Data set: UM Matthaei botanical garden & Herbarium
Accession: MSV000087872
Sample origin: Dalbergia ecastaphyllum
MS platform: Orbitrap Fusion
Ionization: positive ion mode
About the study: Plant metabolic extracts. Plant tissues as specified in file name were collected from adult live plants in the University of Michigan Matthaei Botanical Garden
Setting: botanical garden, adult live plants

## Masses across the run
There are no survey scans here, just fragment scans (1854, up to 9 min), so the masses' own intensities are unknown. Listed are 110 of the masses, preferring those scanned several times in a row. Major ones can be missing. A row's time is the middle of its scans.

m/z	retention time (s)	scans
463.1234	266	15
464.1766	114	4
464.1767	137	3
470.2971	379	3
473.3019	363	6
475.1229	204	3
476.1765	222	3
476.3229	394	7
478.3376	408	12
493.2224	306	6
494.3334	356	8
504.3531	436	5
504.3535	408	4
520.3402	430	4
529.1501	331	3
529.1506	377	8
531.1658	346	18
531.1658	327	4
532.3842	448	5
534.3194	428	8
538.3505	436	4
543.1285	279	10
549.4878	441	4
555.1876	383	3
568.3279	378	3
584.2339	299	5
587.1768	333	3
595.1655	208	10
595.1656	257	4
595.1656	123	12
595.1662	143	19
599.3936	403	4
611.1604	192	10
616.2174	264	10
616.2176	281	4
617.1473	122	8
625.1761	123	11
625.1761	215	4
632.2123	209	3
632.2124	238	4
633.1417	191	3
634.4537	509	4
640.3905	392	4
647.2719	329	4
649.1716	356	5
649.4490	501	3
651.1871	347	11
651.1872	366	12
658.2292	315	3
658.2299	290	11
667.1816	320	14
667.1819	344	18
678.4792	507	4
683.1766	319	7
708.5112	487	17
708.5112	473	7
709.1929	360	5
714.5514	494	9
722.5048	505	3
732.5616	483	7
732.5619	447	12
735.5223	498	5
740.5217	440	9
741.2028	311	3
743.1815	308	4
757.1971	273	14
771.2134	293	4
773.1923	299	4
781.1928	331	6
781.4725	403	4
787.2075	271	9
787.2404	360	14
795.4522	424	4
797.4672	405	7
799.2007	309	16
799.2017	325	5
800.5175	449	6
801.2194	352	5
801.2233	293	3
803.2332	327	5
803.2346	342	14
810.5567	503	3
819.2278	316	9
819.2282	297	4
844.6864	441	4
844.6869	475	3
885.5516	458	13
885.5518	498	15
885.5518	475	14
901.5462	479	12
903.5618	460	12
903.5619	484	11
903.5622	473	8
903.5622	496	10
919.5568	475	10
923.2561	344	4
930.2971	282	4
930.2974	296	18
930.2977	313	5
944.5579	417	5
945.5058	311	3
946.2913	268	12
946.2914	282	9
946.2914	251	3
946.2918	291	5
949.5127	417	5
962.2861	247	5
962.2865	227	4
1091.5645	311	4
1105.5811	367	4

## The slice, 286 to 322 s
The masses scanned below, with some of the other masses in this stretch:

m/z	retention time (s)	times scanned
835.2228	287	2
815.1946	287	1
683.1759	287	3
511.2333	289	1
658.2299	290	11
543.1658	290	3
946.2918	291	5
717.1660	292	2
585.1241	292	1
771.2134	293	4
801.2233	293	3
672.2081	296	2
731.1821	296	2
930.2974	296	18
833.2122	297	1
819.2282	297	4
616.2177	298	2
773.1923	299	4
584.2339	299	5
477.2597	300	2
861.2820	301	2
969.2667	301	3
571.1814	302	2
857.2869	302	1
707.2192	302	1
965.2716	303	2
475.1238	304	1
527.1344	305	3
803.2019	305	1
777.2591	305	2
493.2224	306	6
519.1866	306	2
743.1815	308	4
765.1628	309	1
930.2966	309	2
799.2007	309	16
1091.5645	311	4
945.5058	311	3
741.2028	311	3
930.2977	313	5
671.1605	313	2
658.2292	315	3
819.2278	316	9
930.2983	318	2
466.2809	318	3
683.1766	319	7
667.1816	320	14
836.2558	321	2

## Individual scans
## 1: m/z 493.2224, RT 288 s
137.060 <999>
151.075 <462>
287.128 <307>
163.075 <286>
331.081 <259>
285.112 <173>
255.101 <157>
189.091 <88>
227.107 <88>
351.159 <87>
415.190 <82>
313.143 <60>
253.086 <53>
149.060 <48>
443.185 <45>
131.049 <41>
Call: Ion formula probably C29H33O7+. Confidence 0.81.
Annotated peaks:
131.049: C9H7O+
137.060: C8H9O2+
149.060: C9H9O2+
151.075: C9H11O2+
163.075: C10H11O2+
189.091: C12H13O2+
227.107: C15H15O2+
253.086: C16H13O3+
255.101: C16H15O3+
285.112: C17H17O4+
287.128: C17H19O4+
313.143: C19H21O4+
331.081: C17H15O7+
351.159: C22H23O4+
415.190: C27H27O4+
443.185: C28H27O5+

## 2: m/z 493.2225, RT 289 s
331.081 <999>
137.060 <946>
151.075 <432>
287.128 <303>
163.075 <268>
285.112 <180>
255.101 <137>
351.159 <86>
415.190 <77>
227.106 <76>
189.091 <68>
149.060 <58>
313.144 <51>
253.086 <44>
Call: Ion formula probably C29H33O7+. This ion alone may not settle the call. Confidence 0.75.
Annotated peaks:
137.060: C8H9O2+
149.060: C9H9O2+
151.075: C9H11O2+
163.075: C10H11O2+
189.091: C12H13O2+
227.106: C15H15O2+
253.086: C16H13O3+
255.101: C16H15O3+
285.112: C17H17O4+
287.128: C17H19O4+
313.144: C19H21O4+
331.081: C17H15O7+
351.159: C22H23O4+
415.190: C27H27O4+

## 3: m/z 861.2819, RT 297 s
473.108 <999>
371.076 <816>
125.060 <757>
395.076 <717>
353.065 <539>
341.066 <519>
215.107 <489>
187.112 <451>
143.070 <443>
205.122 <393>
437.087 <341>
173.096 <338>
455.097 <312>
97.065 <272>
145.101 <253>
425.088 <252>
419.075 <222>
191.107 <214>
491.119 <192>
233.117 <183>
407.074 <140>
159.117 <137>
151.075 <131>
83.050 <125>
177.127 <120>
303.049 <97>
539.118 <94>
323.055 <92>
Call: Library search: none. Formula: undetermined. Fragments with one fitting formula: 159.117 C12H15+, 145.101 C11H13+, 143.070 C7H11O3+, 125.060 C7H9O2+, 97.065 C6H9O+, 83.050 C5H7O+.

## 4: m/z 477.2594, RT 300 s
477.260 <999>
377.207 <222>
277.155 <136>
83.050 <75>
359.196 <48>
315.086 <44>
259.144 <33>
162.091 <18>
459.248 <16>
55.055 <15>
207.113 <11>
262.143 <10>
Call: Composition C25H37N2O7+; not identified further. Confidence 0.93.
Annotated peaks:
55.055: C4H7+
83.050: C5H7O+
162.091: C10H12NO+
207.113: C11H15N2O2+
259.144: C15H19N2O2+
262.143: C15H20NO3+
277.155: C15H21N2O3+
359.196: C20H27N2O4+
377.207: C20H29N2O5+
459.248: C25H35N2O6+
477.260: C25H37N2O7+ precursor

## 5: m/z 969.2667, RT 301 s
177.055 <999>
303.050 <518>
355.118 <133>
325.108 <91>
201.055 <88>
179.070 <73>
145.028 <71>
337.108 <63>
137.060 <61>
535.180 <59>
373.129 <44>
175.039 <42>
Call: Ion formula probably C44H50NaO23+. This ion alone may not settle the call. Confidence 0.70.
Annotated peaks:
137.060: C8H9O2+
145.028: C9H5O2+
175.039: C10H7O3+
177.055: C10H9O3+
179.070: C10H11O3+
201.055: C12H9O3+
303.050: C15H11O7+
325.108: C19H17O5+
355.118: C20H19O6+
373.129: C20H21O7+

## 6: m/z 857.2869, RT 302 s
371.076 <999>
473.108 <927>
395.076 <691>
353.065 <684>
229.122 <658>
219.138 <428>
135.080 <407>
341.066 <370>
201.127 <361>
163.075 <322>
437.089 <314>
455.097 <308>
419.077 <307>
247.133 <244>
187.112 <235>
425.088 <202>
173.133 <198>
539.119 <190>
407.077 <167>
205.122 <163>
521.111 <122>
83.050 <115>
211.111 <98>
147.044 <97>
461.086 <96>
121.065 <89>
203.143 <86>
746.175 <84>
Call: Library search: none. Formula: undetermined. Fragments with one fitting formula: 173.133 C13H17+, 135.080 C9H11O+, 121.065 C8H9O+.

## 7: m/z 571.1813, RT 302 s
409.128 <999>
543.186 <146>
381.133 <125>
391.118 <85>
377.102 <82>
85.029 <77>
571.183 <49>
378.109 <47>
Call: Ion formula probably C29H31O12+. A better scan would help confirm this. Confidence 0.82.
Candidates for C29H30O12 [M+H]+, with the chance of each:
Apiumoside, CC(C)(OC1OC(COC(=O)C=Cc2ccc(O)cc2)C(O)C(O)C1O)C1Cc2cc3ccc(=O)oc3c(O)c2O1: 0.10
none of these: 0.90
Annotated peaks:
85.029: C4H5O2+
377.102: C22H17O6+
381.133: C22H21O6+
391.118: C23H19O6+
409.128: C23H21O7+
543.186: C28H31O11+
571.183: C29H31O12+ precursor

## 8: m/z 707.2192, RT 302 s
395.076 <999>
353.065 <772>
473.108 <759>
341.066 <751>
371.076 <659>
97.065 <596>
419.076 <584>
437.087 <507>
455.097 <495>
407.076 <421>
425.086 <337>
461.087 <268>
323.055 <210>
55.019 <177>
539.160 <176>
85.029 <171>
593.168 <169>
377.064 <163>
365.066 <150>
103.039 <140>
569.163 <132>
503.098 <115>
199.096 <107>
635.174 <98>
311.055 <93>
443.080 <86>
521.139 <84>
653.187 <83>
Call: C33H39O17+; most likely C33H38O17 as [M+H]+. No structure assigned. A better scan would help confirm this. Confidence 0.80.
Annotated peaks:
55.019: C3H3O+
85.029: C4H5O2+
97.065: C6H9O+
103.039: C4H7O3+
199.096: C10H15O4+
311.055: C17H11O6+
323.055: C18H11O6+
341.066: C18H13O7+
353.065: C19H13O7+
365.066: C20H13O7+
371.076: C19H15O8+
395.076: C21H15O8+
407.076: C22H15O8+
437.087: C23H17O9+
455.097: C23H19O10+
473.108: C23H21O11+
539.160: C21H31O16+
635.174: C33H31O13+
653.187: C33H33O14+

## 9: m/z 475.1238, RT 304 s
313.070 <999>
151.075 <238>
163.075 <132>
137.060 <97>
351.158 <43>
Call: C23H23O11+; most likely C23H22O11 as [M+H]+. No structure assigned. Confidence 0.77.
Annotated peaks:
137.060: C8H9O2+
151.075: C9H11O2+
163.075: C10H11O2+
313.070: C17H13O6+

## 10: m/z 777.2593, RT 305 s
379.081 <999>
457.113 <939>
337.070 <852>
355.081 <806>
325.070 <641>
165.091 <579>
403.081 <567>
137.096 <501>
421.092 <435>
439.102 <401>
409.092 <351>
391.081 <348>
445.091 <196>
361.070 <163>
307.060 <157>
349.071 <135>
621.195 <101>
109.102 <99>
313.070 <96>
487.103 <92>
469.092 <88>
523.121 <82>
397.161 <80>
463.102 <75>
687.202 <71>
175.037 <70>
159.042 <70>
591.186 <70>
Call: C37H45O18+; most likely C37H44O18 as [M+H]+. No structure assigned. A better scan would help confirm this. Confidence 0.76.
Annotated peaks:
109.102: C8H13+
137.096: C9H13O+
165.091: C10H13O2+
307.060: C18H11O5+
313.070: C17H13O6+
325.070: C18H13O6+
337.070: C19H13O6+
349.071: C20H13O6+
355.081: C19H15O7+
361.070: C21H13O6+
379.081: C21H15O7+
391.081: C22H15O7+
403.081: C23H15O7+
409.092: C22H17O8+
421.092: C23H17O8+
439.102: C23H19O9+
457.113: C23H21O10+
463.102: C25H19O9+

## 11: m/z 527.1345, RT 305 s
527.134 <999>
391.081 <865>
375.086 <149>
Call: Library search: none. Formula: undetermined.

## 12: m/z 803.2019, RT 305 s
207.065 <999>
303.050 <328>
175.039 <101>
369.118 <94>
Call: Ion formula probably C37H39O20+. Confidence 0.84.
Annotated peaks:
175.039: C10H7O3+
207.065: C11H11O4+
303.050: C15H11O7+
369.118: C17H21O9+

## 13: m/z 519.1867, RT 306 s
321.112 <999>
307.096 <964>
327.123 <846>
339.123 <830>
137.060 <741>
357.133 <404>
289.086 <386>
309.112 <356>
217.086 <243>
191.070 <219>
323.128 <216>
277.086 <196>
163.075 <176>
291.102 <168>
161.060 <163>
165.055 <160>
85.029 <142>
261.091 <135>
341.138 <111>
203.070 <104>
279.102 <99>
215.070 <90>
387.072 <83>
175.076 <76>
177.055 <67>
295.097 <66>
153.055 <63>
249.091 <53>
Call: Composition C26H31O11+; not identified further. Confidence 0.98.
Annotated peaks:
85.029: C4H5O2+
137.060: C8H9O2+
153.055: C8H9O3+
161.060: C10H9O2+
163.075: C10H11O2+
165.055: C9H9O3+
175.076: C11H11O2+
177.055: C10H9O3+
191.070: C11H11O3+
203.070: C12H11O3+
215.070: C13H11O3+
217.086: C13H13O3+
249.091: C17H13O2+
261.091: C18H13O2+
277.086: C18H13O3+
279.102: C18H15O3+
291.102: C19H15O3+
295.097: C18H15O4+
307.096: C19H15O4+
309.112: C19H17O4+
321.112: C20H17O4+
323.128: C20H19O4+
327.123: C19H19O5+
339.123: C20H19O5+
341.138: C20H21O5+
357.133: C20H21O6+
387.072: C19H15O9+

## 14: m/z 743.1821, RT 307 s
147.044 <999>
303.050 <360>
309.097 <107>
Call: Composition C35H35O18+; not identified further. Confidence 0.99. Class: Flavonoids.
Annotated peaks:
147.044: C9H7O2+
303.050: C15H11O7+
309.097: C15H17O7+

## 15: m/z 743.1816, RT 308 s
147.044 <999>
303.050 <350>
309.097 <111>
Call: Composition C35H35O18+; not identified further. Confidence 0.99. Class: Flavonoids.
Annotated peaks:
147.044: C9H7O2+
303.050: C15H11O7+
309.097: C15H17O7+

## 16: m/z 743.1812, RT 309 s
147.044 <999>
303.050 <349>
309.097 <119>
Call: Composition C35H35O18+; not identified further. Confidence 0.99. Class: Flavonoids.
Annotated peaks:
147.044: C9H7O2+
303.050: C15H11O7+
309.097: C15H17O7+

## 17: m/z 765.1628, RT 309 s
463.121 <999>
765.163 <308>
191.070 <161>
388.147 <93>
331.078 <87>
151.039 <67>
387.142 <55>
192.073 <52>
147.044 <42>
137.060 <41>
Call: C35H34NaO18+; most likely C35H34O18 as [M+Na]+. No structure assigned. Confidence 0.79. Class: Flavonoids.
Candidates for C35H34O18 [M+Na]+, with the chance of each:
O=C(C=Cc1ccc(O)cc1)OC1C(Oc2c(-c3ccc(O)c(O)c3)oc3cc(O)cc(O)c3c2=O)OC(COC2OCC(O)C(O)C2O)C(O)C1O: 0.13
none of these: 0.87
Annotated peaks:
137.060: C8H9O2+
147.044: C9H7O2+
151.039: C8H7O3+
191.070: C11H11O3+
331.078: C15H16NaO7+
387.142: C19H24NaO7+
463.121: C20H24NaO11+
765.163: C35H34NaO18+ precursor

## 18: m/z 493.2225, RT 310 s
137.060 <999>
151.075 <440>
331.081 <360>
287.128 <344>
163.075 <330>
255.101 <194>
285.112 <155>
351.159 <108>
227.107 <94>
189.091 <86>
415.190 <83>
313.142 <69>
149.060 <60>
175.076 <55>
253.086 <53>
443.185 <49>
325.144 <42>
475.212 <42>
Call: Ion formula probably C29H33O7+. Confidence 0.81.
Annotated peaks:
137.060: C8H9O2+
149.060: C9H9O2+
151.075: C9H11O2+
163.075: C10H11O2+
175.076: C11H11O2+
189.091: C12H13O2+
227.107: C15H15O2+
253.086: C16H13O3+
255.101: C16H15O3+
285.112: C17H17O4+
287.128: C17H19O4+
325.144: C20H21O4+
331.081: C17H15O7+
351.159: C22H23O4+
415.190: C27H27O4+
443.185: C28H27O5+
475.212: C29H31O6+

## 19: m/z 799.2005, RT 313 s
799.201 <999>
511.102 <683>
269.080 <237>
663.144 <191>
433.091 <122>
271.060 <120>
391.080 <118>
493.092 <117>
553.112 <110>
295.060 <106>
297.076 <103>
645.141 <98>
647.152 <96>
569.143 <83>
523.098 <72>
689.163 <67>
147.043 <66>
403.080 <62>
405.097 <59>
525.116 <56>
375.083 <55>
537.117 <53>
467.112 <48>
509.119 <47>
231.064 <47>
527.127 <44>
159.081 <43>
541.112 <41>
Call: Ion formula probably C45H35O14+. Confidence 0.56.
Annotated peaks:
147.043: C9H7O2+
159.081: C11H11O+
231.064: C13H11O4+
271.060: C15H11O5+
295.060: C17H11O5+
297.076: C17H13O5+
405.097: C23H17O7+
433.091: C24H17O8+
467.112: C28H19O7+
493.092: C29H17O8+
511.102: C29H19O9+
527.127: C37H19O4+
537.117: C31H21O9+
541.112: C30H21O10+
553.112: C31H21O10+
645.141: C37H25O11+
663.144: C44H23O7+
799.201: C45H35O14+ precursor

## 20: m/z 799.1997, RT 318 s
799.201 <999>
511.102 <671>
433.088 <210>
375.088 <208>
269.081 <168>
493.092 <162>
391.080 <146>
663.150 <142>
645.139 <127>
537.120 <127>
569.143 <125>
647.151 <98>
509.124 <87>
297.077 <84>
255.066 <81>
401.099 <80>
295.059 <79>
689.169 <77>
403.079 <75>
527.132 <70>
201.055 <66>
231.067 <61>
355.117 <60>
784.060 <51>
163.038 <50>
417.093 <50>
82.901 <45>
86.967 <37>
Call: Ion formula probably C45H35O14+. Confidence 0.56.
Annotated peaks:
163.038: C9H7O3+
201.055: C12H9O3+
269.081: C16H13O4+
355.117: C20H19O6+
493.092: C29H17O8+
509.124: C30H21O8+
511.102: C29H19O9+
537.120: C31H21O9+
645.139: C37H25O11+
647.151: C44H23O6+
663.150: C37H27O12+
799.201: C45H35O14+ precursor

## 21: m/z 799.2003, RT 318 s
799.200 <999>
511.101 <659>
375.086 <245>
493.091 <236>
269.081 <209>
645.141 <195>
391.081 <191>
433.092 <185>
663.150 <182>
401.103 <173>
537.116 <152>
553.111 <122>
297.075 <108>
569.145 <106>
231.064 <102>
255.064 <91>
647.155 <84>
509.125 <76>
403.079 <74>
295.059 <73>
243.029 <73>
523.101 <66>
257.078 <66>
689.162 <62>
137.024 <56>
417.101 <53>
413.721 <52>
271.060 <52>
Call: Ion formula probably C45H35O14+. Confidence 0.56.
Annotated peaks:
137.024: C7H5O3+
231.064: C13H11O4+
243.029: C13H7O5+
255.064: C15H11O4+
269.081: C16H13O4+
271.060: C15H11O5+
375.086: C22H15O6+
391.081: C22H15O7+
401.103: C24H17O6+
433.092: C24H17O8+
493.091: C29H17O8+
511.101: C29H19O9+
569.145: C32H25O10+
645.141: C37H25O11+
647.155: C37H27O11+
663.150: C37H27O12+
799.200: C45H35O14+ precursor

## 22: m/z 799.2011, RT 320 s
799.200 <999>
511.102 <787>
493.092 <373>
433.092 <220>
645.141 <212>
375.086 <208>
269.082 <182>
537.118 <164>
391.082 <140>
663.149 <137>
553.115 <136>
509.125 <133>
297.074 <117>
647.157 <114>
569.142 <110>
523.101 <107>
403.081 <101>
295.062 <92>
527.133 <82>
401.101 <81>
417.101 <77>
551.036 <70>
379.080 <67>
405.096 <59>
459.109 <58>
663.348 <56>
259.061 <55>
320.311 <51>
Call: Ion formula probably C45H35O14+. Confidence 0.56.
Annotated peaks:
259.061: C14H11O5+
269.082: C16H13O4+
375.086: C22H15O6+
379.080: C21H15O7+
391.082: C22H15O7+
403.081: C23H15O7+
405.096: C23H17O7+
433.092: C24H17O8+
459.109: C26H19O8+
493.092: C29H17O8+
511.102: C29H19O9+
523.101: C30H19O9+
527.133: C30H23O9+
537.118: C31H21O9+
645.141: C37H25O11+
663.149: C37H27O12+
799.200: C45H35O14+ precursor

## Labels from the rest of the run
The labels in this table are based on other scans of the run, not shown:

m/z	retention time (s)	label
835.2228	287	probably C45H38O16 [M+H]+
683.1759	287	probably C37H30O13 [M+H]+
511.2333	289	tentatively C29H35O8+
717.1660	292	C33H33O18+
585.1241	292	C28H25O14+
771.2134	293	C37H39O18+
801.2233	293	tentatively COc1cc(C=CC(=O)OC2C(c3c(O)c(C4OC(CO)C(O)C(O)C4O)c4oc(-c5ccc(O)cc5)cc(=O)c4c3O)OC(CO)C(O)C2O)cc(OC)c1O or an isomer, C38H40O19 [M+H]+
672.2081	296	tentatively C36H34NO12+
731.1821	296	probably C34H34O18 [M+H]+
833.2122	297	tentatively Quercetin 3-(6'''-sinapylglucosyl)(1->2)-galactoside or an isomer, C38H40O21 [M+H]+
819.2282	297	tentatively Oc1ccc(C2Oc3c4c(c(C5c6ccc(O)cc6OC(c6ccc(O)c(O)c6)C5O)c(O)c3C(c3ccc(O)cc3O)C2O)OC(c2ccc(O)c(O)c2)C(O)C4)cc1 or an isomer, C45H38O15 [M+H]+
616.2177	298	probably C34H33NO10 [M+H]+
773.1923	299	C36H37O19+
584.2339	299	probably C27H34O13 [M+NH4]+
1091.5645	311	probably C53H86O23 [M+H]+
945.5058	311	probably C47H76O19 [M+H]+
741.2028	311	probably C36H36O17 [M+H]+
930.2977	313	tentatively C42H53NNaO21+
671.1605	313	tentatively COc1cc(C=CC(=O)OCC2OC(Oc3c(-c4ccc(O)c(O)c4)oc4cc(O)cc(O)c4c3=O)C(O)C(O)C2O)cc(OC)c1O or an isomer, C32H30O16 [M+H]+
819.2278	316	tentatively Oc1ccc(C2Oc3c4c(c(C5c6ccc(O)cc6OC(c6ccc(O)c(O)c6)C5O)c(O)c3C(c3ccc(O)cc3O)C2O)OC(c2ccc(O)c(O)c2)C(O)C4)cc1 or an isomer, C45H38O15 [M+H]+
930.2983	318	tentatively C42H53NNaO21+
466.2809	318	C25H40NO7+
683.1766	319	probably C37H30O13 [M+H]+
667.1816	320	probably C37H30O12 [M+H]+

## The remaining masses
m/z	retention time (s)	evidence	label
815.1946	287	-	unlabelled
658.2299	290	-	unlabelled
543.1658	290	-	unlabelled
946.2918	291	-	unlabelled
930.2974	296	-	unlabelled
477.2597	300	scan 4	C25H37N2O7+
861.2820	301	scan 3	unlabelled
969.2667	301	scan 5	tentatively C44H50NaO23+
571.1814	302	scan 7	tentatively C29H31O12+
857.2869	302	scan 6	unlabelled
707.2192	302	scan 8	probably C33H38O17 [M+H]+
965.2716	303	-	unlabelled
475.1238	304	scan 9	probably C23H22O11 [M+H]+
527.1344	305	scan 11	unlabelled
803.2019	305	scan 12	tentatively C37H39O20+
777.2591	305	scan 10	probably C37H44O18 [M+H]+
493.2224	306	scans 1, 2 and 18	tentatively C29H33O7+
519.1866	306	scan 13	C26H31O11+
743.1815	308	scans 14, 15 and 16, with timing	probably [M+H]+ of the molecule that gives 765.1628 (C35H34O18)
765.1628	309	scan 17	probably C35H34O18 [M+Na]+
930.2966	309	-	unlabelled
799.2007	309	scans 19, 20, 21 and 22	tentatively C45H35O14+
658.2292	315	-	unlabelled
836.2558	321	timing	probably [M+NH4]+ of the molecule that gives 819.2278 (C45H38O15)

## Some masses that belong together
- At 309 s, 2 masses probably come from one molecule, C35H34O18: 765.1628 [M+Na]+ and 743.1815 [M+H]+.
- At 316 s, 2 masses probably come from one molecule, tentatively Oc1ccc(C2Oc3c4c(c(C5c6ccc(O)cc6OC(c6ccc(O)c(O)c6)C5O)c(O)c3C(c3ccc(O)cc3O)C2O)OC(c2ccc(O)c(O)c2)C(O)C4)cc1 or an isomer (C45H38O15): 819.2278 [M+H]+ and 836.2558 [M+NH4]+.